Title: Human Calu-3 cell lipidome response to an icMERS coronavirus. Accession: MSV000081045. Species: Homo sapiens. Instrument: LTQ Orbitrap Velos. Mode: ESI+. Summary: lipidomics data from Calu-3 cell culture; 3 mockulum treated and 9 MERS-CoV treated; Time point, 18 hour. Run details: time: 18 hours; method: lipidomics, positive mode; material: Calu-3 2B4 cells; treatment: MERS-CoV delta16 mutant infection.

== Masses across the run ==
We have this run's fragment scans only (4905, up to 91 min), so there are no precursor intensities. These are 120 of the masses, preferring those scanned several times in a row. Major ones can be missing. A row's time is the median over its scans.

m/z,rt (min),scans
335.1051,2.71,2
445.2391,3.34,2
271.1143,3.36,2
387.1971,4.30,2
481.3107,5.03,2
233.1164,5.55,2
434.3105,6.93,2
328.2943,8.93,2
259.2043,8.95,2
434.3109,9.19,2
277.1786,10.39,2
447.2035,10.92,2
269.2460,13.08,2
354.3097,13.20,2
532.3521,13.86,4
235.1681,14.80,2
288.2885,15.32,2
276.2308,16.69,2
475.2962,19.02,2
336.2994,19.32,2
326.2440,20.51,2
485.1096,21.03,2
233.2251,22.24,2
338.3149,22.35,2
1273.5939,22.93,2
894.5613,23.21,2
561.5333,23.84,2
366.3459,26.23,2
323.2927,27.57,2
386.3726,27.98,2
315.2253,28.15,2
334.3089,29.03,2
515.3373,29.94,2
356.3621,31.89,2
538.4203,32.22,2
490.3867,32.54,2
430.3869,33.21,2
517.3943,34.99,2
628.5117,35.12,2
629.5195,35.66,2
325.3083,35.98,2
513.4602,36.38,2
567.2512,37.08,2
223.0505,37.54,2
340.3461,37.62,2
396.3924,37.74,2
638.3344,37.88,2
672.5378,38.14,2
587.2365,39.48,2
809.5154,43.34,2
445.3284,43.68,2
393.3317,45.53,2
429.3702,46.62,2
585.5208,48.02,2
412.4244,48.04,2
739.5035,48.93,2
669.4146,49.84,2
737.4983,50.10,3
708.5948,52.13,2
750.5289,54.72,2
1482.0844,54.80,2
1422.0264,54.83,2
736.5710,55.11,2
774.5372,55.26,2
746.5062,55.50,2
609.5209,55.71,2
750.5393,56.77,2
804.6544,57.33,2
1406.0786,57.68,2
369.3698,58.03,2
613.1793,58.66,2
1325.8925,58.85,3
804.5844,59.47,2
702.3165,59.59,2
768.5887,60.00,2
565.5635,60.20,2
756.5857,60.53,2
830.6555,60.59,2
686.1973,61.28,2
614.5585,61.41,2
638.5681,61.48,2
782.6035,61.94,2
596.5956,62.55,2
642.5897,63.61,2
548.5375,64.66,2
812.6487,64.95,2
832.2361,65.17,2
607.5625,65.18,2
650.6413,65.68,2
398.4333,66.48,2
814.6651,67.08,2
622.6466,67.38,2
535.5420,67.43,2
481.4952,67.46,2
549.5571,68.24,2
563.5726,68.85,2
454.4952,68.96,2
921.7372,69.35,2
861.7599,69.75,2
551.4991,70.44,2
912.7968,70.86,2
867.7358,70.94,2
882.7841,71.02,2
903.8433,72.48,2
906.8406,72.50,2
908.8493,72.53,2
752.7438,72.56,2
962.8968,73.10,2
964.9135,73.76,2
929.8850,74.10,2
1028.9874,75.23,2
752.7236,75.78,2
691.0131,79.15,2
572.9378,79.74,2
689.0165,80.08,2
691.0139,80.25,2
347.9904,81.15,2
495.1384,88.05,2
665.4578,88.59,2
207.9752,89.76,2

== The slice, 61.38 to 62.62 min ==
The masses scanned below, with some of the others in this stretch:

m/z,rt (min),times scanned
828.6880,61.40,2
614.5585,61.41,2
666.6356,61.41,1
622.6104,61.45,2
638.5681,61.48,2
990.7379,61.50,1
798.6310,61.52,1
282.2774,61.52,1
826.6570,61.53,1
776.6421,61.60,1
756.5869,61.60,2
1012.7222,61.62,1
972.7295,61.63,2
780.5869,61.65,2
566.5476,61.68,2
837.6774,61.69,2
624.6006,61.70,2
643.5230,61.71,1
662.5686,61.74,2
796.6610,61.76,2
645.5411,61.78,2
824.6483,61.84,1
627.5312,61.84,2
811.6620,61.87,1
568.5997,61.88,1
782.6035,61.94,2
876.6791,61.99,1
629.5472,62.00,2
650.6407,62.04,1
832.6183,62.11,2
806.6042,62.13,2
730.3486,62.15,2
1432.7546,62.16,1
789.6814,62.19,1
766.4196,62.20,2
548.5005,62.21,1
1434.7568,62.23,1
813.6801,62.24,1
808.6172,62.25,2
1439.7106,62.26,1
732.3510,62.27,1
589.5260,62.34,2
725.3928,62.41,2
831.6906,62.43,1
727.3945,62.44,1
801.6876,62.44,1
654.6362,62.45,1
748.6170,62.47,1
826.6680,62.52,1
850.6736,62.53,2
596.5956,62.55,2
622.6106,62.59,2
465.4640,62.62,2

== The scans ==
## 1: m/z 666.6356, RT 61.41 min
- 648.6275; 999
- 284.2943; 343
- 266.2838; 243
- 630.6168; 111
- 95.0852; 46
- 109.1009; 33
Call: A weak lead: Cer 42:1;O3, C42H83NO4, [M+H]+.
Annotated peaks:
m/z 95.0852 C7H11+
m/z 266.2838 C18H36N+
m/z 284.2943 C18H38NO+
m/z 630.6168 C42H80NO2+ (2 H2O lost)
m/z 648.6275 C42H82NO3+ (H2O lost)

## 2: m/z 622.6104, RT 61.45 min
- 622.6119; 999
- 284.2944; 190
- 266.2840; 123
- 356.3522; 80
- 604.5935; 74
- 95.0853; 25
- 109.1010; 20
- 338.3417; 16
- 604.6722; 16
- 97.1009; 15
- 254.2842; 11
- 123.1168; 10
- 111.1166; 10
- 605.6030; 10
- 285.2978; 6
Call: Likely formula C40H79NO3 ([M+H]+, ion C40H80NO3+). Likely class: Sphingolipids.
Annotated peaks:
m/z 95.0853 C7H11+
m/z 97.1009 C7H13+
m/z 109.1010 C8H13+
m/z 111.1166 C8H15+
m/z 123.1168 C9H15+
m/z 254.2842 C17H36N+
m/z 266.2840 C18H36N+
m/z 284.2944 C18H38NO+
m/z 338.3417 C22H44NO+
m/z 356.3522 C22H46NO2+
m/z 622.6119 C40H80NO3+ precursor

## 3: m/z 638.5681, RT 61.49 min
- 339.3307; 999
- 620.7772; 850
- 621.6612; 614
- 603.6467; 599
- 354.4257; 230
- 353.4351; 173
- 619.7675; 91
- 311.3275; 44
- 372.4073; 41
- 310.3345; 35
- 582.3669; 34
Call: Ion formula C39H76NO5+; adduct and structure open. A better scan would help confirm this. Much of the strong signal is not assigned to this ion.

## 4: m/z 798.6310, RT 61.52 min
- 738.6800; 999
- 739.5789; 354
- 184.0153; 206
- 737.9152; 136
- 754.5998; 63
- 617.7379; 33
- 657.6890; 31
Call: Ion formula probably C46H89NO7P+. A better scan would help confirm this. Much of the strong signal is not assigned to this ion.

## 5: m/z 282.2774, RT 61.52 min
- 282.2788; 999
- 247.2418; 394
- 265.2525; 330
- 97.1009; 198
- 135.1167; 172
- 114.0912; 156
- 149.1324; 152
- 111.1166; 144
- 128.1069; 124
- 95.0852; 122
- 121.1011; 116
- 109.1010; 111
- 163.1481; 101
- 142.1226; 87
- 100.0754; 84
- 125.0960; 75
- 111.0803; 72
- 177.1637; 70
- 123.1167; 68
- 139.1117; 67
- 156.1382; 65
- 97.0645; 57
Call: A weak lead: FA 18:1 amide, C18H35NO, [M+H]+.
Annotated peaks:
m/z 95.0852 C7H11+ (C11H25NO lost)
m/z 97.0645 C6H9O+ (C12H27N lost)
m/z 97.1009 C7H13+ (C11H23NO lost)
m/z 100.0754 C5H10NO+ (C13H26 lost)
m/z 109.1010 C8H13+ (C10H23NO lost)
m/z 111.0803 C7H11O+ (C11H25N lost)
m/z 111.1166 C8H15+ (C10H21NO lost)
m/z 114.0912 C6H12NO+ (C12H24 lost)
m/z 121.1011 C9H13+
m/z 123.1167 C9H15+ (C9H21NO lost)
m/z 125.0960 C8H13O+ (C10H23N lost)
m/z 128.1069 C7H14NO+ (C11H22 lost)
m/z 135.1167 C10H15+
m/z 139.1117 C9H15O+ (C9H21N lost)
m/z 142.1226 C8H16NO+ (C10H20 lost)
m/z 149.1324 C11H17+
m/z 156.1382 C9H18NO+ (C9H18 lost)
m/z 247.2418 C18H31+ (H2O + NH3 lost)
m/z 265.2525 C18H33O+ (NH3 lost)
m/z 282.2788 C18H36NO+ precursor

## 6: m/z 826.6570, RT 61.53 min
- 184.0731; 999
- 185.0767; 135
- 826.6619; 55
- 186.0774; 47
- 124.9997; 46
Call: A weak lead: PC O-40:4, C48H90NO7P, [M+H]+. What was isolated is the M+2 isotope of that ion.

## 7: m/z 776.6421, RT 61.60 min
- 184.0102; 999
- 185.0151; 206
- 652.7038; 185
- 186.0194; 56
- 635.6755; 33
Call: Ion formula probably C44H89NO7P+. What was isolated is the M+2 isotope of that ion.

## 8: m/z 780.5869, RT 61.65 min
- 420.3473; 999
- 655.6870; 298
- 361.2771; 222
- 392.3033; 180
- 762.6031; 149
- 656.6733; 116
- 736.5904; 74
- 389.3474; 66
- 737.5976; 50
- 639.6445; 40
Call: Ion formula C45H83NO7P+; adduct and structure open. Likely class: Glycerophospholipids. A better scan would help confirm this.
Annotated peaks:
m/z 361.2771 C26H35N+•
m/z 420.3473 C26H46NO3+

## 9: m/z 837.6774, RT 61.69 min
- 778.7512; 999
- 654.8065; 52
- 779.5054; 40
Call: Ion formula C47H95N2NaO6P+; adduct and structure open. A better scan would help confirm this. Much of the strong signal is not assigned to this ion.

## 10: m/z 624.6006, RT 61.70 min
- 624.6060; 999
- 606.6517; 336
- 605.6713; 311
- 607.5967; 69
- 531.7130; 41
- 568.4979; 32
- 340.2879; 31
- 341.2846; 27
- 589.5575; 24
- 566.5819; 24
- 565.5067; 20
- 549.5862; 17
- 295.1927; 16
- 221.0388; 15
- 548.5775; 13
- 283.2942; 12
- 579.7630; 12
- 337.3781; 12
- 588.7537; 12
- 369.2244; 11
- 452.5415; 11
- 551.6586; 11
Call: Reads as inorganic or metal-containing ion.

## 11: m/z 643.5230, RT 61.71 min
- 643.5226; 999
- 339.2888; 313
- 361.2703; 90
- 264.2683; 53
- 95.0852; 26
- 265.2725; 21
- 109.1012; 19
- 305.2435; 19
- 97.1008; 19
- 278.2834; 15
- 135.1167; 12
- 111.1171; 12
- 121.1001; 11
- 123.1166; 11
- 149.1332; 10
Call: Ion formula probably C39H72NaO5+.
Annotated peaks:
m/z 95.0852 C7H11+
m/z 97.1008 C7H13+
m/z 109.1012 C8H13+
m/z 305.2435 C18H34NaO2+
m/z 339.2888 C21H39O3+
m/z 361.2703 C21H38NaO3+
m/z 643.5226 C39H72NaO5+ precursor

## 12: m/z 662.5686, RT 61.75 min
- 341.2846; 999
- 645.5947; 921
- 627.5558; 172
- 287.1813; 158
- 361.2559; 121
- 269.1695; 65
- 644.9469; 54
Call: Ion formula probably C41H76NO5+. A better scan would help confirm this.

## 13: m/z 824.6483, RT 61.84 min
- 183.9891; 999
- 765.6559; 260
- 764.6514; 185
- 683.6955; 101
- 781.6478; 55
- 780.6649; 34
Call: Ion formula probably C48H91NO7P+. A better scan would help confirm this.

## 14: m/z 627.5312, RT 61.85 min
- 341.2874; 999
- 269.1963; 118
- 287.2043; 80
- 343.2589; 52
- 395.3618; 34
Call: Ion formula probably C41H71O4+. A better scan would help confirm this. Much of the strong signal is not assigned to this ion.

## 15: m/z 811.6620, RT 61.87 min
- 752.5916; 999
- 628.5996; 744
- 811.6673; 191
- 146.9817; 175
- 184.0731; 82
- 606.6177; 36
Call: Likely the lipid SM 40:0;O2 (C45H93N2O6P, [M+Na]+).
Annotated peaks:
m/z 146.9817 C2H5NaO4P+
m/z 752.5916 C42H84NNaO6P+ (C3H9N lost)
m/z 811.6673 C45H93N2NaO6P+ precursor

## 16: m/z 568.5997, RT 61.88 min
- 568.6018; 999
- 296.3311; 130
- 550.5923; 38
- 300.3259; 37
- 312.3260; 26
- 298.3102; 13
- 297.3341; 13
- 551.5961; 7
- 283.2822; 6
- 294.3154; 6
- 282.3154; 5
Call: Likely formula C37H77NO2 ([M+H]+, ion C37H78NO2+).
Annotated peaks:
m/z 294.3154 C20H40N+
m/z 296.3311 C20H42N+
m/z 298.3102 C19H40NO+
m/z 300.3259 C19H42NO+
m/z 312.3260 C20H42NO+
m/z 550.5923 C37H76NO+ (H2O lost)
m/z 568.6018 C37H78NO2+ precursor
Chance of each structure for C37H77NO2 [M+H]+:
1-[2-hydroxyoctadecyl(methyl)amino]octadecan-2-ol, CCCCCCCCCCCCCCCCC(O)CN(C)CC(O)CCCCCCCCCCCCCCCC 24%
CCCCCCCCCCCCCCCCCC[N+](C)([O-])CC(O)CCCCCCCCCCCCCCCC (in silico) 6%
something else 70%

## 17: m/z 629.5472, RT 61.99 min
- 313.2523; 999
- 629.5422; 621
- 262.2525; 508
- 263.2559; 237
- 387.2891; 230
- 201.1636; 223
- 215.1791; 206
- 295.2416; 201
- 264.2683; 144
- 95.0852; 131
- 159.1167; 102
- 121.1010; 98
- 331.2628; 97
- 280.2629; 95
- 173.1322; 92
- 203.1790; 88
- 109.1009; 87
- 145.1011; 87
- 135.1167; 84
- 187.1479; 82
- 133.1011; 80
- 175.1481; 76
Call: Fragments with one fitting formula: 173.1322 C13H17+, 159.1167 C12H15+, 145.1011 C11H13+, 135.1167 C10H15+, 133.1011 C10H13+, 121.1010 C9H13+, 109.1009 C8H13+, 95.0852 C7H11+. No confident formula. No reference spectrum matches.

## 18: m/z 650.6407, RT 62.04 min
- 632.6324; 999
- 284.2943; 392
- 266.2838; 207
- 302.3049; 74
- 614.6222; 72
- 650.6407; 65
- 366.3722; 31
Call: A weak lead: Cer 42:1;O2, C42H83NO3, [M+H]+.
Annotated peaks:
m/z 266.2838 C18H36N+
m/z 284.2943 C18H38NO+
m/z 302.3049 C18H40NO2+
m/z 614.6222 C42H80NO+ (2 H2O lost)
m/z 632.6324 C42H82NO2+ (H2O lost)
m/z 650.6407 C42H84NO3+ precursor

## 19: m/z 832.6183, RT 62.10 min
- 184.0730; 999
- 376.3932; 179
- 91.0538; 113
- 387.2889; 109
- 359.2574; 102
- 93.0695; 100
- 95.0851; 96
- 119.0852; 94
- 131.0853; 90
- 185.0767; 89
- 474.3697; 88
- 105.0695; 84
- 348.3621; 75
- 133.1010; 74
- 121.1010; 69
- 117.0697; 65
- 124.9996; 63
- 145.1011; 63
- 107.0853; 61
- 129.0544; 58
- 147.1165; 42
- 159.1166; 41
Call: Ion formula probably C49H87NO7P+.
Annotated peaks:
m/z 91.0538 C7H7+
m/z 93.0695 C7H9+
m/z 95.0851 C7H11+
m/z 105.0695 C8H9+
m/z 107.0853 C8H11+
m/z 117.0697 C9H9+
m/z 119.0852 C9H11+
m/z 121.1010 C9H13+
m/z 124.9996 C2H6O4P+
m/z 129.0544 C6H9O3+
m/z 131.0853 C10H11+
m/z 133.1010 C10H13+
m/z 145.1011 C11H13+
m/z 147.1165 C11H15+
m/z 159.1166 C12H15+
m/z 184.0730 C5H15NO4P+
m/z 348.3621 C24H46N+
m/z 359.2574 C23H35O3+
m/z 376.3932 C26H50N+
m/z 387.2889 C25H39O3+
m/z 474.3697 C26H53NO4P+

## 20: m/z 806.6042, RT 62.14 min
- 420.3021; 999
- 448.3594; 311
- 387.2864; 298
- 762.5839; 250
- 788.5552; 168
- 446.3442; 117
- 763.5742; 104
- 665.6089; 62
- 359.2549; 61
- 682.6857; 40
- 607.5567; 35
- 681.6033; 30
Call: Ion formula C47H85NO7P+; adduct and structure open. A better scan would help confirm this.

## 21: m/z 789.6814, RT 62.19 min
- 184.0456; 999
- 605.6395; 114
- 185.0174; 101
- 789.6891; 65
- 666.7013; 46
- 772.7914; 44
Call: Ion formula probably C45H94N2O6P+. Another ion of the same compound would help confirm this. Much of the strong signal is not assigned to this ion.

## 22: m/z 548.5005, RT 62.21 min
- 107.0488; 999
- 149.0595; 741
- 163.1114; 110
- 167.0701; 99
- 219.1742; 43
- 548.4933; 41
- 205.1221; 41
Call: [M+NH4]+ of C35H62O3; probably Irganox 1076, CCCCCCCCCCCCCCCCCCOC(=O)CCc1cc(C(C)(C)C)c(O)c(C(C)(C)C)c1 or a near isomer. Likely class: Fatty Acyls.
Annotated peaks:
m/z 107.0488 C7H7O+
m/z 149.0595 C9H9O2+
m/z 163.1114 C11H15O+
m/z 167.0701 C9H11O3+
m/z 205.1221 C13H17O2+
m/z 219.1742 C15H23O+

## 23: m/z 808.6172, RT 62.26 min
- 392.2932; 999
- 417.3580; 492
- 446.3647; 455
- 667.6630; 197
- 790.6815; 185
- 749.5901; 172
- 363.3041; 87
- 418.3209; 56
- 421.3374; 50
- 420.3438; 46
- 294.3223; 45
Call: Ion formula probably C47H87NO7P+.
Annotated peaks:
m/z 363.3041 C27H39+
m/z 667.6630 C46H85NO+•

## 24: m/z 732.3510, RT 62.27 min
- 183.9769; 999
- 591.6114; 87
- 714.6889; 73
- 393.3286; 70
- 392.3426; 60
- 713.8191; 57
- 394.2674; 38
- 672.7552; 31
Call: Candidate ion formulas, none certain: C29H60NNaO16P+ 0.25. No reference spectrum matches.

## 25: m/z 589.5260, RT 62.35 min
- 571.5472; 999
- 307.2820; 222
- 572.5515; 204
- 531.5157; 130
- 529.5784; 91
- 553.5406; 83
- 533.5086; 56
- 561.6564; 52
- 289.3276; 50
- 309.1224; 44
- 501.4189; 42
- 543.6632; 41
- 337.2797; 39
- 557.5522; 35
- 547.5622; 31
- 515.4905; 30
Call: Ion formula probably C37H69N2O3+. Another ion of the same compound would help confirm this.

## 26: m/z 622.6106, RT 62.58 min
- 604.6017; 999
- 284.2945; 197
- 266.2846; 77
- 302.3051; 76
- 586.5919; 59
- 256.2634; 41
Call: Likely formula C40H79NO3 ([M+H]+, ion C40H80NO3+). Likely class: Sphingolipids.
Annotated peaks:
m/z 256.2634 C16H34NO+
m/z 266.2846 C18H36N+
m/z 284.2945 C18H38NO+
m/z 302.3051 C18H40NO2+
m/z 586.5919 C40H76NO+ (2 H2O lost)
m/z 604.6017 C40H78NO2+ (H2O lost)

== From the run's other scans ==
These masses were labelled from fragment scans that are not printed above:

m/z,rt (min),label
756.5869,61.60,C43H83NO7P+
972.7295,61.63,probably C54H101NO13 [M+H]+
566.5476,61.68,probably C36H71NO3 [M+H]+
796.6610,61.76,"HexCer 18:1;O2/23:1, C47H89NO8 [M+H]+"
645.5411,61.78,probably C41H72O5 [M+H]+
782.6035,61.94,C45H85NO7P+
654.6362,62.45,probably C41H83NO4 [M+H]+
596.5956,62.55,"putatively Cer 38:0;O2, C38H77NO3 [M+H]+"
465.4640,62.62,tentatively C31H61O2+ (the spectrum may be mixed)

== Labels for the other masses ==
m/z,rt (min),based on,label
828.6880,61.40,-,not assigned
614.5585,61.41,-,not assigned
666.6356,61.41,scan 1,"tentatively Cer 42:1;O3, C42H83NO4 [M+H]+"
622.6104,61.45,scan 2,probably C40H79NO3 [M+H]+
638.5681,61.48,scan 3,probably C39H76NO5+ (the spectrum may be mixed)
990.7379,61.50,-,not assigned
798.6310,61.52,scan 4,tentatively C46H89NO7P+ (the spectrum may be mixed)
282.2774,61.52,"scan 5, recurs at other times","tentatively FA 18:1 amide, C18H35NO [M+H]+, usually a lab contaminant (perhaps background, or a peak's tail)"
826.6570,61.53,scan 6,perhaps an isotope peak of C48H91NO7P+
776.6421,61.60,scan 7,perhaps an isotope peak of C44H89NO7P+
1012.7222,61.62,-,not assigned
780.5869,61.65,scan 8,probably C45H83NO7P+
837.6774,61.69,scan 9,probably C47H95N2NaO6P+ (the spectrum may be mixed)
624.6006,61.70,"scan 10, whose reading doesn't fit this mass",not assigned
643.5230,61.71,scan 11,tentatively C39H72NaO5+
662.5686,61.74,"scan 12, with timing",probably [M+NH4]+ of the molecule that gives 645.5411 (C41H72O5)
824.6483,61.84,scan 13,tentatively C48H91NO7P+
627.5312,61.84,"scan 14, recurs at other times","tentatively C41H71O4+ (the spectrum may be mixed) (perhaps background, or a peak's tail)"
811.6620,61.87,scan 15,"likely SM 40:0;O2, C45H93N2O6P [M+Na]+"
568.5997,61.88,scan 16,probably C37H77NO2 [M+H]+
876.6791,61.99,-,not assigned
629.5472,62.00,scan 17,not assigned
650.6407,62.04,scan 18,"tentatively Cer 42:1;O2, C42H83NO3 [M+H]+"
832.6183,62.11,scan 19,tentatively C49H87NO7P+
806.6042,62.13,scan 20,probably C47H85NO7P+
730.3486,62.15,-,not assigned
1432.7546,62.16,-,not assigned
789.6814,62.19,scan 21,tentatively C45H94N2O6P+ (the spectrum may be mixed)
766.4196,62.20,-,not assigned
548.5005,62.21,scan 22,"likely Irganox 1076 or an isomer, C35H62O3 [M+NH4]+, usually a lab contaminant"
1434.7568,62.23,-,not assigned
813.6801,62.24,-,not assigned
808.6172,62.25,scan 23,tentatively C47H87NO7P+
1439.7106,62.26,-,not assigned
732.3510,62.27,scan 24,not assigned
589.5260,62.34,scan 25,tentatively C37H69N2O3+
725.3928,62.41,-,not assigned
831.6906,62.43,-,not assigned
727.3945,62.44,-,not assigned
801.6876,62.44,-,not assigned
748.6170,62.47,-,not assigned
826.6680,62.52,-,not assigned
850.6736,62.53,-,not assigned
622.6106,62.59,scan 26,probably C40H79NO3 [M+H]+

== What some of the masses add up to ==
- At 61.78 min, 2 masses probably come from one molecule, C41H72O5: 645.5411 [M+H]+ and 662.5686 [M+NH4]+.